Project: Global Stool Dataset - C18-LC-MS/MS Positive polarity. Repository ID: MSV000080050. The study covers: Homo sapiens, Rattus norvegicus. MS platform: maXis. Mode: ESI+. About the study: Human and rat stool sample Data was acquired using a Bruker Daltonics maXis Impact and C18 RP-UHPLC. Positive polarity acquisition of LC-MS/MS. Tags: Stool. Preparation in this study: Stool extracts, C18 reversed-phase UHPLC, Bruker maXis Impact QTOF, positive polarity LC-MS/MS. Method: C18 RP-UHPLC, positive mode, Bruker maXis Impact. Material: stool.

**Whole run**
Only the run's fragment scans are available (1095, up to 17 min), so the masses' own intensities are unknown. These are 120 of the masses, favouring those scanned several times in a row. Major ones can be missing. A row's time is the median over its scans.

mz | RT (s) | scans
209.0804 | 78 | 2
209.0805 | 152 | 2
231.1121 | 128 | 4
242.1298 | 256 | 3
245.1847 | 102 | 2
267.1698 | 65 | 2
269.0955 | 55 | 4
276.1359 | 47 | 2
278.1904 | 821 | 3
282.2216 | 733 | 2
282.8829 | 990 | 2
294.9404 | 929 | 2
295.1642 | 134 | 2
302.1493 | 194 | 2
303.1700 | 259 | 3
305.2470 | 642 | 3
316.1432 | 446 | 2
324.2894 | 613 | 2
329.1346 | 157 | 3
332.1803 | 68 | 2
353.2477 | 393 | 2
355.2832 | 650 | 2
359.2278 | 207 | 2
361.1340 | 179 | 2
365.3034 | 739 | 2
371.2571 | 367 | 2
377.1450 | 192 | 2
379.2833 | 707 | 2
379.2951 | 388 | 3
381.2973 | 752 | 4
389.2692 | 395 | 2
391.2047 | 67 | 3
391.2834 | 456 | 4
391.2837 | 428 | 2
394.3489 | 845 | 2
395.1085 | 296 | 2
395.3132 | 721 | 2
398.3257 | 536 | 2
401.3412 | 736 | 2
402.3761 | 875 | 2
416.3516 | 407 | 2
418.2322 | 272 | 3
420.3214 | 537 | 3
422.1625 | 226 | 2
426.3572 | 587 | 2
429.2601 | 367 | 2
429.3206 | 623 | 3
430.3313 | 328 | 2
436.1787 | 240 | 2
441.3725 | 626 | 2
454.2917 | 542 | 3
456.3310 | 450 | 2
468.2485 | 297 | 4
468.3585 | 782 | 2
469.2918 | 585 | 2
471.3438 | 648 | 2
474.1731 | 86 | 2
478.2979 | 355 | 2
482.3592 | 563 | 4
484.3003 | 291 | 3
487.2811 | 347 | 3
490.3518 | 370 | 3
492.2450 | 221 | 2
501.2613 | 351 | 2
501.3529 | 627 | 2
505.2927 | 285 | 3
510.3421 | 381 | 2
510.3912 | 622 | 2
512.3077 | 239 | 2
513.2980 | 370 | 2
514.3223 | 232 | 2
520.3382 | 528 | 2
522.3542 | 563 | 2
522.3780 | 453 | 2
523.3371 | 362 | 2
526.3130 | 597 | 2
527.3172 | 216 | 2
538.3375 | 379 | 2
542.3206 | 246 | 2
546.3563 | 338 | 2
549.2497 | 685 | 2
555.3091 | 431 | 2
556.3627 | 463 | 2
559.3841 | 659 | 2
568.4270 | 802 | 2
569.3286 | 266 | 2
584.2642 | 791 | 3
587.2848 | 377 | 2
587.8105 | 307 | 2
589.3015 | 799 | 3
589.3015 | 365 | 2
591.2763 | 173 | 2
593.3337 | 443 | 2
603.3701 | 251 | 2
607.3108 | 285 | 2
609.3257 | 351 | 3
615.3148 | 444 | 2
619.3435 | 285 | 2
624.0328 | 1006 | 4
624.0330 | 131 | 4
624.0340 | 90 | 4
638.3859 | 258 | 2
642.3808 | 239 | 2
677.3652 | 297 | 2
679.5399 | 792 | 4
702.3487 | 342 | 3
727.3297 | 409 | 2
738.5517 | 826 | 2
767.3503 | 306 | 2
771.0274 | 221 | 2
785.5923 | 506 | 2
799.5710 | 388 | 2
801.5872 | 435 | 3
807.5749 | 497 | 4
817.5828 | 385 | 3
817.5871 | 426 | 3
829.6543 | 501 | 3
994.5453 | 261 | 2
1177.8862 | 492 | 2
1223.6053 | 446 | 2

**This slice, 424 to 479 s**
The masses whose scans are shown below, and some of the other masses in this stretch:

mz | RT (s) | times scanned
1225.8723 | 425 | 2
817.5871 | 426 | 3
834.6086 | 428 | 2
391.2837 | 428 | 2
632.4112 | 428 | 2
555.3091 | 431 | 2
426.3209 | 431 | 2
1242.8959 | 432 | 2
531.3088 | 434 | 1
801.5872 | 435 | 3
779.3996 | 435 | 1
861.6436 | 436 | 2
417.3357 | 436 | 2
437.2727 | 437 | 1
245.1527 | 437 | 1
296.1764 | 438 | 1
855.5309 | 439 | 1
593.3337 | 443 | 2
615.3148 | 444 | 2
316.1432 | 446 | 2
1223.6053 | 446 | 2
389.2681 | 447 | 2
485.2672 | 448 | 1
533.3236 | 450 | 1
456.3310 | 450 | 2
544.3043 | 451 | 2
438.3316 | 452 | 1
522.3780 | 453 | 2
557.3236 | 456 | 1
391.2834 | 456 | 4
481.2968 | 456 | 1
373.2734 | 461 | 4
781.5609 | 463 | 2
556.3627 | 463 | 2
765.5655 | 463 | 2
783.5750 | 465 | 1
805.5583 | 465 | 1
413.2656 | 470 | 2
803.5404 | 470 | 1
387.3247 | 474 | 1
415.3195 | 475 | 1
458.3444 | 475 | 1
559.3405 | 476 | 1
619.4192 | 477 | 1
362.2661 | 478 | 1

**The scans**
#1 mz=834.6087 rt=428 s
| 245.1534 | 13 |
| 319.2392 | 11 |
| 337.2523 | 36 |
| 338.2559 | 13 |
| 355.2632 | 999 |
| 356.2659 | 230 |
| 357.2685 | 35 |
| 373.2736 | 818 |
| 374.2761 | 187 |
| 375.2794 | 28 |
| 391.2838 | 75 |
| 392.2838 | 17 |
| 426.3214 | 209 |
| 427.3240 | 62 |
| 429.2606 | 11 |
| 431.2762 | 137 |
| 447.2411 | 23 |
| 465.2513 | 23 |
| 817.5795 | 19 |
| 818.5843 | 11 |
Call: Ion formula C48H84NO10+; adduct and structure open. (p = 0.97). Class: Steroids and steroid derivatives.
Fragment ions:
355.2632 C24H35O2+
373.2736 C24H37O3+
391.2838 C24H39O4+
426.3214 C24H44NO5+
431.2762 C26H39O5+

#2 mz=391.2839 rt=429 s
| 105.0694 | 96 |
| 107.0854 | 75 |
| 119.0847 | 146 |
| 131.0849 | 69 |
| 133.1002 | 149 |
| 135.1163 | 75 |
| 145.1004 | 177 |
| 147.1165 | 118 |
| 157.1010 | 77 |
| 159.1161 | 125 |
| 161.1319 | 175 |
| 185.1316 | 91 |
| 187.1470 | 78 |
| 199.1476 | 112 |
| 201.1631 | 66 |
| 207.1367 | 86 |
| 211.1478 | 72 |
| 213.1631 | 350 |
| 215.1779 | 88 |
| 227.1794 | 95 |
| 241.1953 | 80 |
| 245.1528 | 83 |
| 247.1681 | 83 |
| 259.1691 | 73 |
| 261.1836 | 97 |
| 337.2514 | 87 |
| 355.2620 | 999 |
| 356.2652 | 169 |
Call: Ion formula C24H39O4+; adduct and structure open. (p = 1.00). Class: Steroids and steroid derivatives.
Fragment ions:
105.0694 C8H9+
107.0854 C8H11+
119.0847 C9H11+
131.0849 C10H11+
133.1002 C10H13+
135.1163 C10H15+
145.1004 C11H13+
147.1165 C11H15+
157.1010 C12H13+
159.1161 C12H15+
161.1319 C12H17+
185.1316 C14H17+
187.1470 C14H19+
199.1476 C15H19+ loss of C9H20O4
201.1631 C15H21+ loss of C9H18O4
207.1367 C13H19O2+ loss of C11H20O2
211.1478 C16H19+
213.1631 C16H21+ loss of C8H18O4
215.1779 C16H23+ loss of C8H16O4
227.1794 C17H23+ loss of C7H16O4
241.1953 C18H25+ loss of C6H14O4
245.1528 C16H21O2+ loss of C8H18O2
247.1681 C16H23O2+ loss of C8H16O2
259.1691 C17H23O2+ loss of C7H16O2
261.1836 C17H25O2+ loss of C7H14O2
337.2514 C24H33O+ loss of 3 H2O
355.2620 C24H35O2+ loss of 2 H2O

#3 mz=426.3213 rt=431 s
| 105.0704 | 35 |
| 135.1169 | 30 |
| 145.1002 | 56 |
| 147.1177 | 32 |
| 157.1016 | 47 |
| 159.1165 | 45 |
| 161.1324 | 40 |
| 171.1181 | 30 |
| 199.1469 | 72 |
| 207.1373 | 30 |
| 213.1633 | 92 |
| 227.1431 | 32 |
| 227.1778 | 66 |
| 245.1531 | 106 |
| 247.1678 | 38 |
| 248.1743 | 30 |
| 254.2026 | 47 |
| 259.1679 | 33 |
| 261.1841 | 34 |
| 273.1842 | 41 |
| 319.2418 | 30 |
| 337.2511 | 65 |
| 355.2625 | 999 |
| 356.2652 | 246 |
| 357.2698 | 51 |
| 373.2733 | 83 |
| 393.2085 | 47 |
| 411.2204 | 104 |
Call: Tentative: cholic acid (C24H40O5, [M+NH4]+), CC12CCC(O)CC1CC(O)C1C2CC(O)C2(C)C(C(C)CCC(=O)O)CCC12, or a close isomer. (Steroids and steroid derivatives).
Fragment ions:
105.0704 C8H9+
135.1169 C10H15+
145.1002 C11H13+
159.1165 C12H15+
161.1324 C12H17+
199.1469 C15H19+
207.1373 C13H19O2+
213.1633 C16H21+
227.1431 C16H19O+
227.1778 C17H23+
337.2511 C24H33O+
355.2625 C24H35O2+
373.2733 C24H37O3+ loss of 2 H2O + NH3

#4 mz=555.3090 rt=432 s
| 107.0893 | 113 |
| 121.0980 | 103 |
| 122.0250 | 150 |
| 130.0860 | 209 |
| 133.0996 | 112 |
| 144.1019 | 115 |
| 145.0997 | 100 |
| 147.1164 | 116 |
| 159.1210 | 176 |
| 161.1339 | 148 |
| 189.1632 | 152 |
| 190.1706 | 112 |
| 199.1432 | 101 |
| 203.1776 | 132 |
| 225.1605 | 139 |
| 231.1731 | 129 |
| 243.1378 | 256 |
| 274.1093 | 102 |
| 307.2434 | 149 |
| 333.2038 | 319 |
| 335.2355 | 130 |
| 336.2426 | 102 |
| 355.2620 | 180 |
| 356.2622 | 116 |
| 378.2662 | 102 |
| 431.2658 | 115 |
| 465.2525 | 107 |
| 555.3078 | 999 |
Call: Low-mass fragments fit 147.1164 C11H15+, 144.1019 C7H14NO2+.

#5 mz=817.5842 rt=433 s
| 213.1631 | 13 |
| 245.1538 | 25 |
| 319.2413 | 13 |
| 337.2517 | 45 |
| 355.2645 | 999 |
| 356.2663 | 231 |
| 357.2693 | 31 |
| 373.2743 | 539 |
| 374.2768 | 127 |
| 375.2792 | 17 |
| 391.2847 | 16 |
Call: Ion formula C48H81O10+; adduct and structure open.

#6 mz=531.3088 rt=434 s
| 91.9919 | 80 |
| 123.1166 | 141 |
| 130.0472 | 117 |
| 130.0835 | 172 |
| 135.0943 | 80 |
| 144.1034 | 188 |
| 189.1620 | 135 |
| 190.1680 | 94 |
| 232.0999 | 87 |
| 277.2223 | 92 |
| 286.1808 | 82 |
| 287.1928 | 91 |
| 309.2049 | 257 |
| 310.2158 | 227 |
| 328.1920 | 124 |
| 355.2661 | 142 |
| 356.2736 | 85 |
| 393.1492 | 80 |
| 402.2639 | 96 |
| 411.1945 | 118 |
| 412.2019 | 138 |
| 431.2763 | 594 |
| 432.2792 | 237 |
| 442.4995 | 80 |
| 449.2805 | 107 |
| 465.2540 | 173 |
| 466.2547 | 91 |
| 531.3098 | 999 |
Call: Precursor loses C5H7NO3 to 402.2639. Low-mass fragments fit 123.1166 C9H15+.

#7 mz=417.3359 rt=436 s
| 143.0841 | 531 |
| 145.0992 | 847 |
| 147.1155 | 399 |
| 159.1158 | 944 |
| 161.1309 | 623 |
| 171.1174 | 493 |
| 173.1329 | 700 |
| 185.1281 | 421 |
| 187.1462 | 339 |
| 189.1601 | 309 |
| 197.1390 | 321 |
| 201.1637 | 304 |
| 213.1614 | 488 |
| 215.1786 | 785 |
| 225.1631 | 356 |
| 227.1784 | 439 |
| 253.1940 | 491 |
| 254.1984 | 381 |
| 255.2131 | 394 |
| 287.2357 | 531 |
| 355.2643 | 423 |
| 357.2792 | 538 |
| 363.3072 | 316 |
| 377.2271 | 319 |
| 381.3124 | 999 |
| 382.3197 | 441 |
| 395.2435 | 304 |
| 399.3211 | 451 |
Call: Ion formula C27H45O3+; adduct and structure open. (p = 0.99). Class: Steroids and steroid derivatives.
Fragment ions:
143.0841 C11H11+
147.1155 C11H15+
159.1158 C12H15+
161.1309 C12H17+
173.1329 C13H17+
201.1637 C15H21+
215.1786 C16H23+
225.1631 C17H21+
227.1784 C17H23+ loss of C10H22O3
287.2357 C20H31O+ loss of C7H14O2
355.2643 C24H35O2+
357.2792 C24H37O2+ loss of C3H8O
381.3124 C27H41O+ loss of 2 H2O
382.3197 C27H42O+•

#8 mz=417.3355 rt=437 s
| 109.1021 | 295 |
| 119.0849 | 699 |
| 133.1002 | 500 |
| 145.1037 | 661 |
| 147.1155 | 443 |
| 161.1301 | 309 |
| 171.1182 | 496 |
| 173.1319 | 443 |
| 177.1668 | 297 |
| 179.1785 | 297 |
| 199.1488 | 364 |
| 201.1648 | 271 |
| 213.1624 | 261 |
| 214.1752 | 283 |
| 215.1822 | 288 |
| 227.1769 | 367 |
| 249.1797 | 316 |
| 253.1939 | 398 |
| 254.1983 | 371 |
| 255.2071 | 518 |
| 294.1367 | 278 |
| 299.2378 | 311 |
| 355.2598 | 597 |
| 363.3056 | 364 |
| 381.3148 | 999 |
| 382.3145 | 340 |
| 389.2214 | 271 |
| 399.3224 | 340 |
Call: Ion formula C27H45O3+; adduct and structure open.

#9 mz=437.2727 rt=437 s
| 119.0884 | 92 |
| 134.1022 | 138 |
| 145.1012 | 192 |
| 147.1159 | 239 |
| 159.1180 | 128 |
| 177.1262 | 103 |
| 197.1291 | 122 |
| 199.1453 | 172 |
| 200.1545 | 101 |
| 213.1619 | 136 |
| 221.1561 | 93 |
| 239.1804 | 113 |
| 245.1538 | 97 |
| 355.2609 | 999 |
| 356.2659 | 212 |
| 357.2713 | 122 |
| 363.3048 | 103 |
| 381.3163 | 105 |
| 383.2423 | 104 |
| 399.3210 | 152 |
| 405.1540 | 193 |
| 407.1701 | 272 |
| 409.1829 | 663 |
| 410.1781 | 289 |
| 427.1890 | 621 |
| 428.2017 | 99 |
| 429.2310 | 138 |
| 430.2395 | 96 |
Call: Precursor loses 3 H2O to 383.2423. Low-mass fragments fit 147.1159 C11H15+, 145.1012 C11H13+.

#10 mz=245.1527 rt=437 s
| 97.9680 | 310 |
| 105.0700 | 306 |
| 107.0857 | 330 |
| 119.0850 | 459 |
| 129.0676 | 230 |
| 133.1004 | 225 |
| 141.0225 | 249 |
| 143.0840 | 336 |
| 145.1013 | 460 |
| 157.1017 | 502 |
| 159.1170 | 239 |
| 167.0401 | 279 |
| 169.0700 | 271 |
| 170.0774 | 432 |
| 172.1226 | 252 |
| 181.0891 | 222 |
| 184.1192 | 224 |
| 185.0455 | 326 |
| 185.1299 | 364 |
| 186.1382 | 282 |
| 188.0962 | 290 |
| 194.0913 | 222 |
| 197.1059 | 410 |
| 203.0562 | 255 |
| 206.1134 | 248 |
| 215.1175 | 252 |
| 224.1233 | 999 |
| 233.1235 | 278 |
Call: Tentative composition C16H21O2+. Some main peaks are unassigned, so the spectrum may be mixed.

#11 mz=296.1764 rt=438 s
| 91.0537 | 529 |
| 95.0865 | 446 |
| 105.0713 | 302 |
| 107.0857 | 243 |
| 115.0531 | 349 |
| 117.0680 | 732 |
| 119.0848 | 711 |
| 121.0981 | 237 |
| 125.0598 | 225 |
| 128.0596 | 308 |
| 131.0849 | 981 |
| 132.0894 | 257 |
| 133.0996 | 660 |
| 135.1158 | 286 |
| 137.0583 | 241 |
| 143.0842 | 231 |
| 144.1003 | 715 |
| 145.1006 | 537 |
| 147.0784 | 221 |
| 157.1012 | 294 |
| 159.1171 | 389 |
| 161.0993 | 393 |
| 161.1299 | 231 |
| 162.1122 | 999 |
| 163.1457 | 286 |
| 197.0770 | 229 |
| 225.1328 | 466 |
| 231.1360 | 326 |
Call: Low-mass fragments fit 159.1171 C12H15+, 157.1012 C12H13+, 145.1006 C11H13+, 143.0842 C11H11+, 135.1158 C10H15+, 131.0849 C10H11+, 119.0848 C9H11+, 115.0531 C9H7+, 107.0857 C8H11+, 91.0537 C7H7+.

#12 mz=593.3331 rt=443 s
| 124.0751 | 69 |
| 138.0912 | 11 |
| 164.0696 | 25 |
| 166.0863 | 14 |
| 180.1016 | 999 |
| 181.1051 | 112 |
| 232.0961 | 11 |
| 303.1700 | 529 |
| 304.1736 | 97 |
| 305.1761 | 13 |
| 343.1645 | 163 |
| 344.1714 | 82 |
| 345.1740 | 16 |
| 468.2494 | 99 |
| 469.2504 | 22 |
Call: Tentatively Urobilinogen, CCC1=C(C)C(Cc2[nH]c(Cc3[nH]c(CC4NC(=O)C(C)=C4CC)c(C)c3CCC(=O)O)c(CCC(=O)O)c2C)NC1=O (C33H44N4O6, [M+H]+). (p = 0.69). Class: Tetrapyrroles and derivatives.
Fragment ions:
124.0751 C7H10NO+
180.1016 C10H14NO2+
303.1700 C17H23N2O3+
343.1645 C19H23N2O4+
Candidates for C33H44N4O6 [M+H]+, with the chance of each:
Urobilinogen, CCC1=C(C)C(Cc2[nH]c(Cc3[nH]c(CC4NC(=O)C(C)=C4CC)c(C)c3CCC(=O)O)c(CCC(=O)O)c2C)NC1=O: 0.69
CCC1=C(C)C(Cc2[nH]c(Cc3[nH]c(CC4NC(=O)C(CC)=C4C)c(C)c3CCC(=O)O)c(CCC(=O)O)c2C)NC1=O: 0.06
something else: 0.25

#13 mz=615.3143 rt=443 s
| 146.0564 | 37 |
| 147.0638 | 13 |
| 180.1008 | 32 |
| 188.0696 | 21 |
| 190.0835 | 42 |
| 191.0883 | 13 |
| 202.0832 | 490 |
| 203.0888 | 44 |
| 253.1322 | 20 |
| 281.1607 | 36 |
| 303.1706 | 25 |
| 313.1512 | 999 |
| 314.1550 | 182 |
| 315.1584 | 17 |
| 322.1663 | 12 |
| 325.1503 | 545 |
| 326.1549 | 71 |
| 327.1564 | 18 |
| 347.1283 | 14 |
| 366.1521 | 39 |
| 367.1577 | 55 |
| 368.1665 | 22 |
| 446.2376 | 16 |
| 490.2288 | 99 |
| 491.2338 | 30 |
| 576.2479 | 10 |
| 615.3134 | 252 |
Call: Comes out with scan 12, and together they fit one molecule, C33H44N4O6, as [M+H]+ there and [M+Na]+ here. Likely Urobilinogen, CCC1=C(C)C(Cc2[nH]c(Cc3[nH]c(CC4NC(=O)C(C)=C4CC)c(C)c3CCC(=O)O)c(CCC(=O)O)c2C)NC1=O (C33H44N4O6, [M+Na]+). (p = 0.72). Class: Tetrapyrroles and derivatives.
Fragment ions:
190.0835 C9H13NNaO2+
202.0832 C10H13NNaO2+
615.3134 C33H44N4NaO6+ precursor
Candidates for C33H44N4O6 [M+Na]+, with the chance of each:
Urobilinogen, CCC1=C(C)C(Cc2[nH]c(Cc3[nH]c(CC4NC(=O)C(C)=C4CC)c(C)c3CCC(=O)O)c(CCC(=O)O)c2C)NC1=O: 0.72
CCC1=C(C)C(Cc2[nH]c(Cc3[nH]c(CC4NC(=O)C(CC)=C4C)c(C)c3CCC(=O)O)c(CCC(=O)O)c2C)NC1=O: 0.08
something else: 0.20

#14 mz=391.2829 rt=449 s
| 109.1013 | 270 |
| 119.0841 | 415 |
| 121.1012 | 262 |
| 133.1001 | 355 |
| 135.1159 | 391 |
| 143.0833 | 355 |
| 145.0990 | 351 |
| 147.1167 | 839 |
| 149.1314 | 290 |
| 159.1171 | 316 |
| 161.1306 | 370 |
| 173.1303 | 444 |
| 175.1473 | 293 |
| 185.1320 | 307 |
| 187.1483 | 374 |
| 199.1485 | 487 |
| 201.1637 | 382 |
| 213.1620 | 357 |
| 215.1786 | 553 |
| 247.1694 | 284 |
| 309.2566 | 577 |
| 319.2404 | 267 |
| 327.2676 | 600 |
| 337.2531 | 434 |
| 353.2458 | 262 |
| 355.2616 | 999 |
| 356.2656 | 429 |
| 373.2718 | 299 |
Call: Level 2: 12-Ketolithocholic acid | C24H38O4 | [M+H]+ | CC(CCC(=O)O)C1CCC2C3CCC4CC(O)CCC4(C)C3CC(=O)C12C. Belongs to Lipids and lipid-like molecules > Steroids and steroid derivatives.
Fragment ions:
109.1013 C8H13+
119.0841 C9H11+
121.1012 C9H13+
133.1001 C10H13+
135.1159 C10H15+
147.1167 C11H15+
149.1314 C11H17+
159.1171 C12H15+
175.1473 C13H19+
185.1320 C14H17+
187.1483 C14H19+
199.1485 C15H19+ loss of C9H20O4
201.1637 C15H21+ loss of C9H18O4
213.1620 C16H21+ loss of C8H18O4
215.1786 C16H23+ loss of C8H16O4
247.1694 C16H23O2+ loss of C8H16O2
309.2566 C23H33+
319.2404 C24H31+
327.2676 C23H35O+ loss of CH2O2 + H2O
337.2531 C24H33O+ loss of 3 H2O
355.2616 C24H35O2+ loss of 2 H2O
373.2718 C24H37O3+ loss of H2O

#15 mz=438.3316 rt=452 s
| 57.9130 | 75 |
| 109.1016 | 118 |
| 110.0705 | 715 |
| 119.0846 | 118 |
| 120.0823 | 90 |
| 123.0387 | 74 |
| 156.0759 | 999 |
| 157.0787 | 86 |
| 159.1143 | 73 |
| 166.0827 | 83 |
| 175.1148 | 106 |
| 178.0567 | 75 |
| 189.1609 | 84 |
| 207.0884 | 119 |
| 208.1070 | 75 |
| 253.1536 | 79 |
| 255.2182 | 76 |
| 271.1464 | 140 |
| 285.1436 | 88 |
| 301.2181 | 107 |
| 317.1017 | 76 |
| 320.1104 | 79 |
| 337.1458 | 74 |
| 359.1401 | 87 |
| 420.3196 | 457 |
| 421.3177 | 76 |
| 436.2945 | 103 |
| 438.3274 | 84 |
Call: Tentative composition C24H44N3O4+. (p = 0.85). Class: Carboxylic acids and derivatives.
Fragment ions:
109.1016 C8H13+
110.0705 C5H8N3+
119.0846 C9H11+
123.0387 C2H7N2O4+
156.0759 C6H10N3O2+
166.0827 C4H12N3O4+
207.0884 C11H13NO3+•
208.1070 C10H14N3O2+
253.1536 C13H21N2O3+ loss of C11H23NO
420.3196 C24H42N3O3+ loss of H2O
438.3274 C24H44N3O4+ precursor
Candidates for C24H43N3O4 [M+H]+, with the chance of each:
CCCCCCCCCCCCCCCC(O)CC(=O)NC(Cc1cnc[nH]1)C(=O)O (in silico): 0.12
CCCCCCCCCCCCCCCCC(O)C(=O)NC(Cc1cnc[nH]1)C(=O)O (in silico): 0.06
something else: 0.82

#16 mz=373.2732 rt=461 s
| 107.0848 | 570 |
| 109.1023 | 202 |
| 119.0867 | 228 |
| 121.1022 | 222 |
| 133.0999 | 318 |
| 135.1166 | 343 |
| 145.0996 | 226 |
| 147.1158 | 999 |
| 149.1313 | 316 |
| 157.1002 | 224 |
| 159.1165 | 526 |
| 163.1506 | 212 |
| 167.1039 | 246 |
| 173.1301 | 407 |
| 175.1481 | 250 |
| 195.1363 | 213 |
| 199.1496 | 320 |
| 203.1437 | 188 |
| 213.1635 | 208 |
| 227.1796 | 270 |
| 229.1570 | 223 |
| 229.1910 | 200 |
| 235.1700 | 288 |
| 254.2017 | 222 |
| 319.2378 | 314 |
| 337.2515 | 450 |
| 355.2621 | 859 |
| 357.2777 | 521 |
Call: Ion formula C24H37O3+; adduct and structure open. (p = 1.00). Class: Steroids and steroid derivatives. May be an in-source fragment.
Fragment ions:
107.0848 C8H11+
133.0999 C10H13+
135.1166 C10H15+
147.1158 C11H15+
149.1313 C11H17+
157.1002 C12H13+
159.1165 C12H15+
175.1481 C13H19+ loss of C11H18O3
195.1363 C12H19O2+ loss of C12H18O
213.1635 C16H21+ loss of C8H16O3
227.1796 C17H23+ loss of C7H14O3
229.1570 C16H21O+ loss of C8H16O2
254.2017 C19H26+•
337.2515 C24H33O+ loss of 2 H2O
355.2621 C24H35O2+ loss of H2O

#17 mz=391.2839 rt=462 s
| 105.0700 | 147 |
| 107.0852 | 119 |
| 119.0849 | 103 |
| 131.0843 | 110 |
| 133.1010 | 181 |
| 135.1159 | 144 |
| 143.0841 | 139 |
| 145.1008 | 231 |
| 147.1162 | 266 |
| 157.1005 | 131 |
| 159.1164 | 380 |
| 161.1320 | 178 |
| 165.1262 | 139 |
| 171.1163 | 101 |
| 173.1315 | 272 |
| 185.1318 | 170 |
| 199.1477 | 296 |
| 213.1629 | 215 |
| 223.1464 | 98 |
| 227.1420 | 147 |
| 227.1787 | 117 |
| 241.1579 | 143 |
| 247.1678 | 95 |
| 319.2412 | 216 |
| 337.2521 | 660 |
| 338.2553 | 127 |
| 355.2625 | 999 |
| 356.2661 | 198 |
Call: Ion formula C24H39O4+; adduct and structure open. (p = 1.00). Class: Steroids and steroid derivatives. May be an in-source fragment.
Fragment ions:
105.0700 C8H9+
107.0852 C8H11+
119.0849 C9H11+
131.0843 C10H11+
133.1010 C10H13+
135.1159 C10H15+
143.0841 C11H11+
145.1008 C11H13+
147.1162 C11H15+
157.1005 C12H13+
159.1164 C12H15+
161.1320 C12H17+
165.1262 C11H17O+
171.1163 C13H15+
173.1315 C13H17+
185.1318 C14H17+
199.1477 C15H19+ loss of C9H20O4
213.1629 C16H21+ loss of C8H18O4
227.1787 C17H23+ loss of C7H16O4
247.1678 C16H23O2+ loss of C8H16O2
319.2412 C24H31+
337.2521 C24H33O+ loss of 3 H2O
355.2625 C24H35O2+ loss of 2 H2O

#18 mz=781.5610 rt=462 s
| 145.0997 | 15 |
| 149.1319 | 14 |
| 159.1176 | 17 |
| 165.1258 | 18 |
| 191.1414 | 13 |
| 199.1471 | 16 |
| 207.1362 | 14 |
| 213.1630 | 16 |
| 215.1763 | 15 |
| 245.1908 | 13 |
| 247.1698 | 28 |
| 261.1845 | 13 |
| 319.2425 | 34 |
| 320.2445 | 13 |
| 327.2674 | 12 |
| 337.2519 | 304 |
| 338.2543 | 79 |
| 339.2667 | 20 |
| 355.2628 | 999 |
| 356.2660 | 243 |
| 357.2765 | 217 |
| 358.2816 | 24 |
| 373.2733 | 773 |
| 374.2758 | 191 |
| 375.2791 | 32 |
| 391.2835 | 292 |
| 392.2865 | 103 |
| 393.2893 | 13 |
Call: Ion formula C48H77O8+; adduct and structure open. (p = 1.00). Class: Steroids and steroid derivatives.
Fragment ions:
337.2519 C24H33O+
355.2628 C24H35O2+
357.2765 C24H37O2+
373.2733 C24H37O3+
391.2835 C24H39O4+

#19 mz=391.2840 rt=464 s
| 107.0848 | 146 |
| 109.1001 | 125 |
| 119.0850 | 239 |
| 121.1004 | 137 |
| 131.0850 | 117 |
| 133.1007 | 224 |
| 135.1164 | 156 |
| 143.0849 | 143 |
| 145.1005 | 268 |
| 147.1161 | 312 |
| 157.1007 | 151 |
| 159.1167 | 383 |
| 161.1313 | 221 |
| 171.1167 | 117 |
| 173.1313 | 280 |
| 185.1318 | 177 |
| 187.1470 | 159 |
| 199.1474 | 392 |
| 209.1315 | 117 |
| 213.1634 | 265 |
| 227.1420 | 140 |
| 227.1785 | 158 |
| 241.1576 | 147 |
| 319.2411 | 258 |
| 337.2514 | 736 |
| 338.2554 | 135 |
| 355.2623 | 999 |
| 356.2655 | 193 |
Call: Ion formula C24H39O4+; adduct and structure open. (p = 1.00). Class: Steroids and steroid derivatives. May be an in-source fragment.
Fragment ions:
107.0848 C8H11+
109.1001 C8H13+
119.0850 C9H11+
121.1004 C9H13+
131.0850 C10H11+
133.1007 C10H13+
135.1164 C10H15+
143.0849 C11H11+
145.1005 C11H13+
147.1161 C11H15+
157.1007 C12H13+
159.1167 C12H15+
161.1313 C12H17+
171.1167 C13H15+
173.1313 C13H17+
185.1318 C14H17+
187.1470 C14H19+
199.1474 C15H19+ loss of C9H20O4
209.1315 C16H17+
213.1634 C16H21+ loss of C8H18O4
227.1785 C17H23+ loss of C7H16O4
319.2411 C24H31+
337.2514 C24H33O+ loss of 3 H2O
355.2623 C24H35O2+ loss of 2 H2O

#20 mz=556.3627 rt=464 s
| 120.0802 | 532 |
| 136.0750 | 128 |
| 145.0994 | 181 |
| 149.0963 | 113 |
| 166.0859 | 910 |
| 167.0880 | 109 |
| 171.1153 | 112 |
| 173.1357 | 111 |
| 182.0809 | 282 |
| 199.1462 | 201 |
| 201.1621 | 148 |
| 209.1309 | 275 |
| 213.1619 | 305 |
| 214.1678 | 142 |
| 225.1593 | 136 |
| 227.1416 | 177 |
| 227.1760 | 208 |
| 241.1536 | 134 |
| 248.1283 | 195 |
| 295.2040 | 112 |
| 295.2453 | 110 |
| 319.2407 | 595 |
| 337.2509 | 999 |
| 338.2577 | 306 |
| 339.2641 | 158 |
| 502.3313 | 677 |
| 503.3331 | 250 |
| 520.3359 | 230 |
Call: Tentative: Phe-CA (C33H49NO6, [M+H]+), CC(CCC(=O)NC(Cc1ccccc1)C(=O)O)C1CCC2C3C(O)CC4CC(O)CCC4(C)C3CC(O)C12C, or a close isomer.
Fragment ions:
120.0802 C8H10N+
166.0859 C9H12NO2+
171.1153 C13H15+
199.1462 C15H19+
201.1621 C15H21+
209.1309 C16H17+
213.1619 C16H21+
227.1416 C16H19O+
248.1283 C14H18NO3+
295.2040 C21H27O+
319.2407 C24H31+
337.2509 C24H33O+
338.2577 C24H34O+•
502.3313 C33H44NO3+ loss of 3 H2O

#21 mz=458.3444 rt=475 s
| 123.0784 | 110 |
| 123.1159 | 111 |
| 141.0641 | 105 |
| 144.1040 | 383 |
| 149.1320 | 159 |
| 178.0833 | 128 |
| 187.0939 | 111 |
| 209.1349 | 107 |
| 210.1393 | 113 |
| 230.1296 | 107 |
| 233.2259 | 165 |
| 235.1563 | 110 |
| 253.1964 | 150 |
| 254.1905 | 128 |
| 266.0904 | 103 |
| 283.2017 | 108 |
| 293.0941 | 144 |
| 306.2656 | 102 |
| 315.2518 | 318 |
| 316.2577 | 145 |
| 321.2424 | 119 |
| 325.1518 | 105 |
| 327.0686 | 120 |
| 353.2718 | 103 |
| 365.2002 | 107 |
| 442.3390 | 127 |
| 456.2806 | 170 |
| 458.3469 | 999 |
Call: Low-mass fragments fit 149.1320 C11H17+, 123.1159 C9H15+.

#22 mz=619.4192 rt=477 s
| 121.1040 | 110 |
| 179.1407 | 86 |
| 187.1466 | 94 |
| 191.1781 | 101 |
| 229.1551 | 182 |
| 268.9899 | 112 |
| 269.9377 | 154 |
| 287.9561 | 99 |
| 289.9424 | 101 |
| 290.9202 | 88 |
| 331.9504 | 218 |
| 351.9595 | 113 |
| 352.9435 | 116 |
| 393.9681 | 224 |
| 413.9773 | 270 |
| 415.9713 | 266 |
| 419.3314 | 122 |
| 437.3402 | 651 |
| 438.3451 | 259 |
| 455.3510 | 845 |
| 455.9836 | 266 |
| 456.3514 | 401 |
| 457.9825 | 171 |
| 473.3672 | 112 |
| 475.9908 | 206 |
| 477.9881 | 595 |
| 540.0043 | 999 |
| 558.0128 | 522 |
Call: Ion formula C36H59O8+; adduct and structure open. Some main peaks are unassigned, so the spectrum may be mixed.

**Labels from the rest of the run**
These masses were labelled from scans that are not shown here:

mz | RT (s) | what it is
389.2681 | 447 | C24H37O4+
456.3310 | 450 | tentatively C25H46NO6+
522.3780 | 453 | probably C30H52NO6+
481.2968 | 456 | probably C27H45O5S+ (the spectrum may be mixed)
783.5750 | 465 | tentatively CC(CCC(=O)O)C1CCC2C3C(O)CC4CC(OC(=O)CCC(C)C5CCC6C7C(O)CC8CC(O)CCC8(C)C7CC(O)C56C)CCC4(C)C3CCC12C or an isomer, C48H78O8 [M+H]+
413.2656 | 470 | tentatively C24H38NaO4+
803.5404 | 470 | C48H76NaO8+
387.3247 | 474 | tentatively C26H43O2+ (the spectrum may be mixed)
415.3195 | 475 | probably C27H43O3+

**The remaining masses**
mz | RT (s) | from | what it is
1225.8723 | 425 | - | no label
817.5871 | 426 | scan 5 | probably C48H81O10+
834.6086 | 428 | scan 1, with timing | probably [2M+NH4]+ of the molecule that gives 426.3209 (tentatively cholic acid or an isomer)
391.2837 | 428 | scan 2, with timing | probably [M+H-H2O]+ of the molecule that gives 426.3209 (tentatively cholic acid or an isomer)
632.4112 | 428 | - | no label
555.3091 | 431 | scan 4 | no label
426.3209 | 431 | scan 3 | tentatively cholic acid or an isomer, C24H40O5 [M+NH4]+
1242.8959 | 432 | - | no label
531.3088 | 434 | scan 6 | no label
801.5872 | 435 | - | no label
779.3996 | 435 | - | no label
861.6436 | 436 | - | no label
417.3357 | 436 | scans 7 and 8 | C27H45O3+
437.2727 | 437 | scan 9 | no label
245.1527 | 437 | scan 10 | tentatively C16H21O2+ (the spectrum may be mixed)
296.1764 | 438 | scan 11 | no label
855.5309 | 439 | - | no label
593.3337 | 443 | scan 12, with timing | probably [M+H]+ of the molecule that gives 615.3148 (likely Urobilinogen)
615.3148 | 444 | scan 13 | likely Urobilinogen, C33H44N4O6 [M+Na]+
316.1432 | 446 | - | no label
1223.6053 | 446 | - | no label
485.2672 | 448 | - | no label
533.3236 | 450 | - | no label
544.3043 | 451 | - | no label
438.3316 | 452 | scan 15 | tentatively C24H44N3O4+
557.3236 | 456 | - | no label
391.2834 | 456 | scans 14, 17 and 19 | putatively 12-Ketolithocholic acid, C24H38O4 [M+H]+
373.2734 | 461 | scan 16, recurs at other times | C24H37O3+ (perhaps background, or a peak's tail)
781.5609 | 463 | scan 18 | C48H77O8+
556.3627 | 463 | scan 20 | tentatively Phe-CA or an isomer, C33H49NO6 [M+H]+
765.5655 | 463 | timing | probably [M+H-H2O]+ of the molecule that gives 783.5750 (C48H78O8)
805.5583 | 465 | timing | probably [M+Na]+ of the molecule that gives 783.5750 (C48H78O8)
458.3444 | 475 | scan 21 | no label
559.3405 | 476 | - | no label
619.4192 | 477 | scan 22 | probably C36H59O8+ (the spectrum may be mixed)
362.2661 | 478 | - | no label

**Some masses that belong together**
- At 431 s, 3 masses probably come from one molecule, tentatively cholic acid or an isomer (C24H40O5): 426.3209 [M+NH4]+, 391.2837 [M+H-H2O]+ and 834.6086 [2M+NH4]+.
- At 444 s, 2 masses probably come from one molecule, likely Urobilinogen (C33H44N4O6): 615.3148 [M+Na]+ and 593.3337 [M+H]+.
- At 465 s, 3 masses probably come from one molecule, tentatively CC(CCC(=O)O)C1CCC2C3C(O)CC4CC(OC(=O)CCC(C)C5CCC6C7C(O)CC8CC(O)CCC8(C)C7CC(O)C56C)CCC4(C)C3CCC12C or an isomer (C48H78O8): 783.5750 [M+H]+, 805.5583 [M+Na]+ and 765.5655 [M+H-H2O]+.